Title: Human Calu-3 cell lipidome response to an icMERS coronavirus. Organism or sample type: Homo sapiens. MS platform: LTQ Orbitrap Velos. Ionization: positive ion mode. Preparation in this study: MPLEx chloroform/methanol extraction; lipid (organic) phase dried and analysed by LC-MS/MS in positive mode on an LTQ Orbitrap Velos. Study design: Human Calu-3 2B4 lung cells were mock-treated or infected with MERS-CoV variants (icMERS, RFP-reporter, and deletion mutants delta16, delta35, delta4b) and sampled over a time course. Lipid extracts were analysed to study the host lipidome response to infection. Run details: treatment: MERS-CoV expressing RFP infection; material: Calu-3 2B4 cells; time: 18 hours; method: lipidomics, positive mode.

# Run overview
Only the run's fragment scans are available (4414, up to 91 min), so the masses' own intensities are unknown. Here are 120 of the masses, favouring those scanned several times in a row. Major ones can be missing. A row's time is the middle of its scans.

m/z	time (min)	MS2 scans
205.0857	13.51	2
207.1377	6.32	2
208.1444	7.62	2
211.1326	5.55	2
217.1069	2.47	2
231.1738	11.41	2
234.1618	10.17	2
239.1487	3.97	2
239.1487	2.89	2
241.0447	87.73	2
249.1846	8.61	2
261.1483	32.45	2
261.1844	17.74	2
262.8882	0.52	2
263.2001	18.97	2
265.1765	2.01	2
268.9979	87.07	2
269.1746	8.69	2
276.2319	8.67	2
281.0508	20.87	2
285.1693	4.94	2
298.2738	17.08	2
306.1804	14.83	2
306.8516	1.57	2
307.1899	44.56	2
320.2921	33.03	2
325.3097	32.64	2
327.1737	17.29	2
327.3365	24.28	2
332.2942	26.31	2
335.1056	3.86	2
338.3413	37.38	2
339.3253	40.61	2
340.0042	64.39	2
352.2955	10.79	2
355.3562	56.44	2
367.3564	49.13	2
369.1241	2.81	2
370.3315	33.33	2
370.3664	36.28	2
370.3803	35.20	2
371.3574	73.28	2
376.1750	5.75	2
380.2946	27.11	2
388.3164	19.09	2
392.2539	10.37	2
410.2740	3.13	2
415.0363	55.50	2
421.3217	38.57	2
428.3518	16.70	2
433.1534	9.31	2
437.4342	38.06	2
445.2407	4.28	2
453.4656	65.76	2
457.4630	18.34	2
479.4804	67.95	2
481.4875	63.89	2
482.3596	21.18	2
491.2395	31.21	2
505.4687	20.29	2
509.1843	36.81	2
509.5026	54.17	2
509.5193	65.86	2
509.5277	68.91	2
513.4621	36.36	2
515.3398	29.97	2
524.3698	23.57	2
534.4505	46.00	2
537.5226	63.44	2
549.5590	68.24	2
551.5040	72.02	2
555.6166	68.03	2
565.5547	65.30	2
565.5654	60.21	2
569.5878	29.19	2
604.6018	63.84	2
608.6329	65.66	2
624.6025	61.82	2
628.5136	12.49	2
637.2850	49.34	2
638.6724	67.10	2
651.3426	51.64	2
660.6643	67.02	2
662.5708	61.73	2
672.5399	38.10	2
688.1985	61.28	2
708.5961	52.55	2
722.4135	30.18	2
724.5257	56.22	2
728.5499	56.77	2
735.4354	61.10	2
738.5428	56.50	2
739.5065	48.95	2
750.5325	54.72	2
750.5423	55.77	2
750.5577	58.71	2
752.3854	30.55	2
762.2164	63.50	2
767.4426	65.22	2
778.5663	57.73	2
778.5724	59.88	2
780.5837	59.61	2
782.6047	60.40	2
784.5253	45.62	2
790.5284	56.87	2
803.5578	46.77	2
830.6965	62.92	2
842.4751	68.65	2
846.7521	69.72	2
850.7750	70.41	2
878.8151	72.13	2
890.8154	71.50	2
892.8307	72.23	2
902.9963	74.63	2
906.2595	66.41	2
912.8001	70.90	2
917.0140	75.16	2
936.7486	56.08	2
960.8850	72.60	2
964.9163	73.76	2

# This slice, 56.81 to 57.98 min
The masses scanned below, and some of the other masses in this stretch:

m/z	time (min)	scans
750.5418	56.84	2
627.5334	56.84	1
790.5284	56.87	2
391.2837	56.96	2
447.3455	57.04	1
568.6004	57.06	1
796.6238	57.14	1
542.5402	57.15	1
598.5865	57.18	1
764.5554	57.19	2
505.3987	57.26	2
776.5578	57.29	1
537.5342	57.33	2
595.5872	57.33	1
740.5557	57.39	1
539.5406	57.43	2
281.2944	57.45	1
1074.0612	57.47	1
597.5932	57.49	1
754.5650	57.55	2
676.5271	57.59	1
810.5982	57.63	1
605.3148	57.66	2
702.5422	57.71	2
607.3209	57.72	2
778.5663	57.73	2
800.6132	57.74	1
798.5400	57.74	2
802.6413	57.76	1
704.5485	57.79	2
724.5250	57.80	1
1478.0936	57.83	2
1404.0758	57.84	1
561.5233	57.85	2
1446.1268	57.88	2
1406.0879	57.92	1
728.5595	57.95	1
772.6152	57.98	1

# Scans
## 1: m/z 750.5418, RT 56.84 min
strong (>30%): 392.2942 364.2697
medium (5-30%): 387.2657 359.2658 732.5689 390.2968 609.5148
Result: Probably PE O-38:6, C43H76NO7P, as [M+H]+.
Peak assignments: 392.2942 C27H38NO+; 387.2657 C21H40O4P+

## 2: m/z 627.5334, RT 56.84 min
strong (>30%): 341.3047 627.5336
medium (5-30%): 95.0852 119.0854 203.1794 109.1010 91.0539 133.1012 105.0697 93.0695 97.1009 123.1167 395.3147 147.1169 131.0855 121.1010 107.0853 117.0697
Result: Ion C41H71O4+, likely [M+H-H2O]+ of C41H72O5; structure open. Class: Glycerolipids.
Peak assignments: 627.5336 C41H71O4+ precursor; 395.3147 C24H43O4+; 341.3047 C21H41O3+; 203.1794 C15H23+; 147.1169 C11H15+; 133.1012 C10H13+; 131.0855 C10H11+; 123.1167 C9H15+; 121.1010 C9H13+; 119.0854 C9H11+; 117.0697 C9H9+; 109.1010 C8H13+; 107.0853 C8H11+; 105.0697 C8H9+; 97.1009 C7H13+; 95.0852 C7H11+; 93.0695 C7H9+; 91.0539 C7H7+

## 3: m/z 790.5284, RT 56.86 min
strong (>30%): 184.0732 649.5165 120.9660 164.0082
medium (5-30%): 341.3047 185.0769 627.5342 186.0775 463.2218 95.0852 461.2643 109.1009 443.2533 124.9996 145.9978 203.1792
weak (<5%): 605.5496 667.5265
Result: By mass alone: 109.1009 C8H13+, 95.0852 C7H11+. No confident formula. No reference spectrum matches.

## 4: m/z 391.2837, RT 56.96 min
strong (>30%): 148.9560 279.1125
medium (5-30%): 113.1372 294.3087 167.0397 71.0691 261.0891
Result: Tentative composition C24H39O4+. A better scan would help confirm this. Much of the strong signal is not assigned to this ion.

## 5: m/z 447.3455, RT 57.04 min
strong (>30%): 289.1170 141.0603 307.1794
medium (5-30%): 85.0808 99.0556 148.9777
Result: Tentative composition C28H47O4+. A better scan would help confirm this. Much of the strong signal is not assigned to this ion.

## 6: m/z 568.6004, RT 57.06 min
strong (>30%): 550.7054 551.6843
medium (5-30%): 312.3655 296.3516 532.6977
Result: Likely inorganic or metal-containing ion.

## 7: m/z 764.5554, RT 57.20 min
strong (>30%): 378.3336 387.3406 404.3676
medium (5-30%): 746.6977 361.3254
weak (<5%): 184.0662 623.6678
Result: Tentative composition C44H79NO7P+. A better scan would help confirm this.

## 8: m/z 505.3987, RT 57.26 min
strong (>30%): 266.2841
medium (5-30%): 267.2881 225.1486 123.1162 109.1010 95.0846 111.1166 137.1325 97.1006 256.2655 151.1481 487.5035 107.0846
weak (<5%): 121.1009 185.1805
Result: Tentative composition C30H53N2O4+. A better scan would help confirm this.
Peak assignments: 266.2841 C18H36N+; 225.1486 C13H21O3+; 151.1481 C11H19+; 137.1325 C10H17+; 123.1162 C9H15+; 121.1009 C9H13+; 111.1166 C8H15+; 109.1010 C8H13+; 107.0846 C8H11+; 97.1006 C7H13+; 95.0846 C7H11+

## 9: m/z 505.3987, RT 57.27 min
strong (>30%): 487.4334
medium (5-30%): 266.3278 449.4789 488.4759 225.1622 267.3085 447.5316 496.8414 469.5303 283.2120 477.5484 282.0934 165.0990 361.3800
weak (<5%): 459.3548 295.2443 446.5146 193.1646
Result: Tentative composition C30H53N2O4+. A better scan would help confirm this.

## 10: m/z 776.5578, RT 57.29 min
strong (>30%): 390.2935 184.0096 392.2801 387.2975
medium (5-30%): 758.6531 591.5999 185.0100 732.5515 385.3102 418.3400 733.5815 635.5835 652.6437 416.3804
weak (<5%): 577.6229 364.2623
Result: Tentative composition C45H79NO7P+. A better scan would help confirm this.

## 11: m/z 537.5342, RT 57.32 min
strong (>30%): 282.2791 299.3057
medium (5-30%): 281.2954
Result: Likely N-[2-(hexadecanoylamino)ethyl]hexadecanamide, CCCCCCCCCCCCCCCC(=O)NCCNC(=O)CCCCCCCCCCCCCCC or a close isomer (C34H68N2O2, [M+H]+).
Peak assignments: 299.3057 C18H39N2O+; 282.2791 C18H36NO+; 281.2954 C18H37N2+

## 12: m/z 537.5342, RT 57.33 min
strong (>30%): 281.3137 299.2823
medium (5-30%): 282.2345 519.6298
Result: Composition C34H69N2O2+; not identified further. A better scan would help confirm this. Much of the strong signal is not assigned to this ion.

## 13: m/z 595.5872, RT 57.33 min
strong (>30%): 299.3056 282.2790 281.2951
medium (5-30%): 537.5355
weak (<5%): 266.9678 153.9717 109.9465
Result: Formula candidates: C36H75N4O2+ 0.47. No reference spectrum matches.

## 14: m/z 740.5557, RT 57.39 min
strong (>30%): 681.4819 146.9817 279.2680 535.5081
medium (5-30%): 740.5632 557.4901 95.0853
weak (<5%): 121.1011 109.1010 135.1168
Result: Ion C40H80NNaO7P+, likely [M+Na]+ of C40H80NO7P; structure open.
Peak assignments: 740.5632 C40H80NNaO7P+ precursor; 681.4819 C37H71NaO7P+ (loss of C3H9N); 279.2680 C19H35O+; 146.9817 C2H5NaO4P+; 135.1168 C10H15+; 121.1011 C9H13+; 109.1010 C8H13+; 95.0853 C7H11+

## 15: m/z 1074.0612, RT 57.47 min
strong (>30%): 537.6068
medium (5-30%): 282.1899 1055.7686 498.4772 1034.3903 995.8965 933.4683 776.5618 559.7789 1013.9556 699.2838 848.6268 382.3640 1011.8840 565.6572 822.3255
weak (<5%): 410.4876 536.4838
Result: Tentative composition C68H137N4O4+. This ion alone may not settle the call. Much of the strong signal is not assigned to this ion.

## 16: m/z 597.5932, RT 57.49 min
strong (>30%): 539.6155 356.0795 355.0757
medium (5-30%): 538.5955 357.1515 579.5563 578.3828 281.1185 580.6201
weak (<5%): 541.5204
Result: Likely siloxane background ion. A better scan would help confirm this.

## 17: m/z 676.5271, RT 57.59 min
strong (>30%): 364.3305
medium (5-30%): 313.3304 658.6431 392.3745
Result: Tentative composition C37H75NO7P+. A better scan would help confirm this.

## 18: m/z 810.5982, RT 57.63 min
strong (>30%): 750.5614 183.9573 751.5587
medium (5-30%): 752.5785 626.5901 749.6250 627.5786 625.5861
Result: Tentative composition C46H85NO8P+. A better scan would help confirm this.

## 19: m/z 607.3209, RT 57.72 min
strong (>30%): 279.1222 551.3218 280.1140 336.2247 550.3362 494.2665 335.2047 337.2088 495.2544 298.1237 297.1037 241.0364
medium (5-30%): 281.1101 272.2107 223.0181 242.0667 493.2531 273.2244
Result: Tentative composition C33H51O6P2+. The selected precursor is its M+2 isotope peak.

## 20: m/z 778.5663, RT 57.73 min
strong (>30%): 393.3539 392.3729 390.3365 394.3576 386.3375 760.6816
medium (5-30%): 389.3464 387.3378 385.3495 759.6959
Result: Tentative composition C45H79NO7P+. The selected precursor is its M+2 isotope peak.

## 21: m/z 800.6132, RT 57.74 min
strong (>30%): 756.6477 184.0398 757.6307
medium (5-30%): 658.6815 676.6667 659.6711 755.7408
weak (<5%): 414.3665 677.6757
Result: Tentative composition C45H87NO8P+. A better scan would help confirm this. Much of the strong signal is not assigned to this ion.

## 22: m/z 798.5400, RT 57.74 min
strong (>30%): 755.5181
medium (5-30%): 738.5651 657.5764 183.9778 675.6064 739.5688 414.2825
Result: Composition C45H78NNaO7P+; not identified further. A better scan would help confirm this.

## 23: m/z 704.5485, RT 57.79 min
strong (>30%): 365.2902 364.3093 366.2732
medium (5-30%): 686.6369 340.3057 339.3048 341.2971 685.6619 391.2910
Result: Tentative composition C39H77NO7P+. The selected precursor is its M+2 isotope peak.

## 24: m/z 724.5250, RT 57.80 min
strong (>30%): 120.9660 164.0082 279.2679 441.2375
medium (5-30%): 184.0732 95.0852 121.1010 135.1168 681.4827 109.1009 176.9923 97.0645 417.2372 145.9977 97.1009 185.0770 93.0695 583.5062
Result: Composition C39H76NNaO7P+; not identified further. Class: Glycerophospholipids.
Peak assignments: 681.4827 C37H71NaO7P+ (loss of C2H5N); 583.5062 C37H68NaO3+; 441.2375 C21H39NaO6P+; 417.2372 C19H39NaO6P+; 279.2679 C19H35O+; 176.9923 C3H7NaO5P+; 164.0082 C2H8NNaO4P+; 145.9977 C2H6NNaO3P+; 135.1168 C10H15+; 121.1010 C9H13+; 109.1009 C8H13+; 97.1009 C7H13+; 97.0645 C6H9O+; 95.0852 C7H11+; 93.0695 C7H9+

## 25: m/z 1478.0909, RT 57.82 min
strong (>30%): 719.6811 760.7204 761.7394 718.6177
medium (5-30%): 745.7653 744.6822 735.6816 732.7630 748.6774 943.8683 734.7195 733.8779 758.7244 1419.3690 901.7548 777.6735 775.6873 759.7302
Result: Tentative composition C82H156N2NaO14P2+. This ion alone may not settle the call. Much of the strong signal is not assigned to this ion.

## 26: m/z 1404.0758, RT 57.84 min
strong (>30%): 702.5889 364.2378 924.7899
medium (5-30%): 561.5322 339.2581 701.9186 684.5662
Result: Composition C78H153N2O14P2+; not identified further. This ion alone may not settle the call. Much of the strong signal is not assigned to this ion.

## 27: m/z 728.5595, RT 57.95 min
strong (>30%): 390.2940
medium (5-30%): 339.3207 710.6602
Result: Tentative composition C41H79NO7P+. A better scan would help confirm this.

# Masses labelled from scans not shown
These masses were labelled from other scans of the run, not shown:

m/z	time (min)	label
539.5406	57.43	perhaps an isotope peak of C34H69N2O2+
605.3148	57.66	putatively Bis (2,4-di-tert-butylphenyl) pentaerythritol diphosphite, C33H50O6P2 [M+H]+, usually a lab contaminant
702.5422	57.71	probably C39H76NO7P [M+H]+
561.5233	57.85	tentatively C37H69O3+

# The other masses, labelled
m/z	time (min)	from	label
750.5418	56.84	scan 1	likely PE O-38:6, C43H76NO7P [M+H]+
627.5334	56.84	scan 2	probably C41H72O5 [M+H-H2O]+
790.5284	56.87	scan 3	unlabelled
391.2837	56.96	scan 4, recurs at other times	tentatively C24H39O4+ (the spectrum may be mixed) (perhaps background, or a peak's tail)
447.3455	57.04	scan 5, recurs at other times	tentatively C28H47O4+ (the spectrum may be mixed) (perhaps background, or a peak's tail)
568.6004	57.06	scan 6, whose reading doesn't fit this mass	unlabelled
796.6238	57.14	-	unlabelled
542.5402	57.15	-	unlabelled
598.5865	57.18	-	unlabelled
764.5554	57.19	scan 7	tentatively C44H79NO7P+
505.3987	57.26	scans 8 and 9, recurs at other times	tentatively C30H53N2O4+ (perhaps background, or a peak's tail)
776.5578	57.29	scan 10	tentatively C45H79NO7P+
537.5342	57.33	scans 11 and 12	likely N-[2-(hexadecanoylamino)ethyl]hexadecanamide or an isomer, C34H68N2O2 [M+H]+, usually a lab contaminant
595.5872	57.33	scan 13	unlabelled
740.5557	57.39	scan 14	probably C40H80NO7P [M+Na]+
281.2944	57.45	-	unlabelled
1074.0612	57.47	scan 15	tentatively C68H137N4O4+ (the spectrum may be mixed)
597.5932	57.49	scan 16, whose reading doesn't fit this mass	unlabelled
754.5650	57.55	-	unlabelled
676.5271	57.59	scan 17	tentatively C37H75NO7P+
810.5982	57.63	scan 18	tentatively C46H85NO8P+
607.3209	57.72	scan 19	perhaps an isotope peak of C33H51O6P2+
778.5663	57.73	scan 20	perhaps an isotope peak of C45H79NO7P+
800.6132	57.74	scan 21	tentatively C45H87NO8P+ (the spectrum may be mixed)
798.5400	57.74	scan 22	probably C45H78NNaO7P+
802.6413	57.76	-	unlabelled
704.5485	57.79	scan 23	perhaps an isotope peak of C39H77NO7P+
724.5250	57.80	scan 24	C39H76NNaO7P+
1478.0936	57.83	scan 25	tentatively C82H156N2NaO14P2+ (the spectrum may be mixed)
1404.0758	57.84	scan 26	probably C78H153N2O14P2+ (the spectrum may be mixed)
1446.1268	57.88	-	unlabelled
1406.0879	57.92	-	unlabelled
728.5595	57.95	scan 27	tentatively C41H79NO7P+
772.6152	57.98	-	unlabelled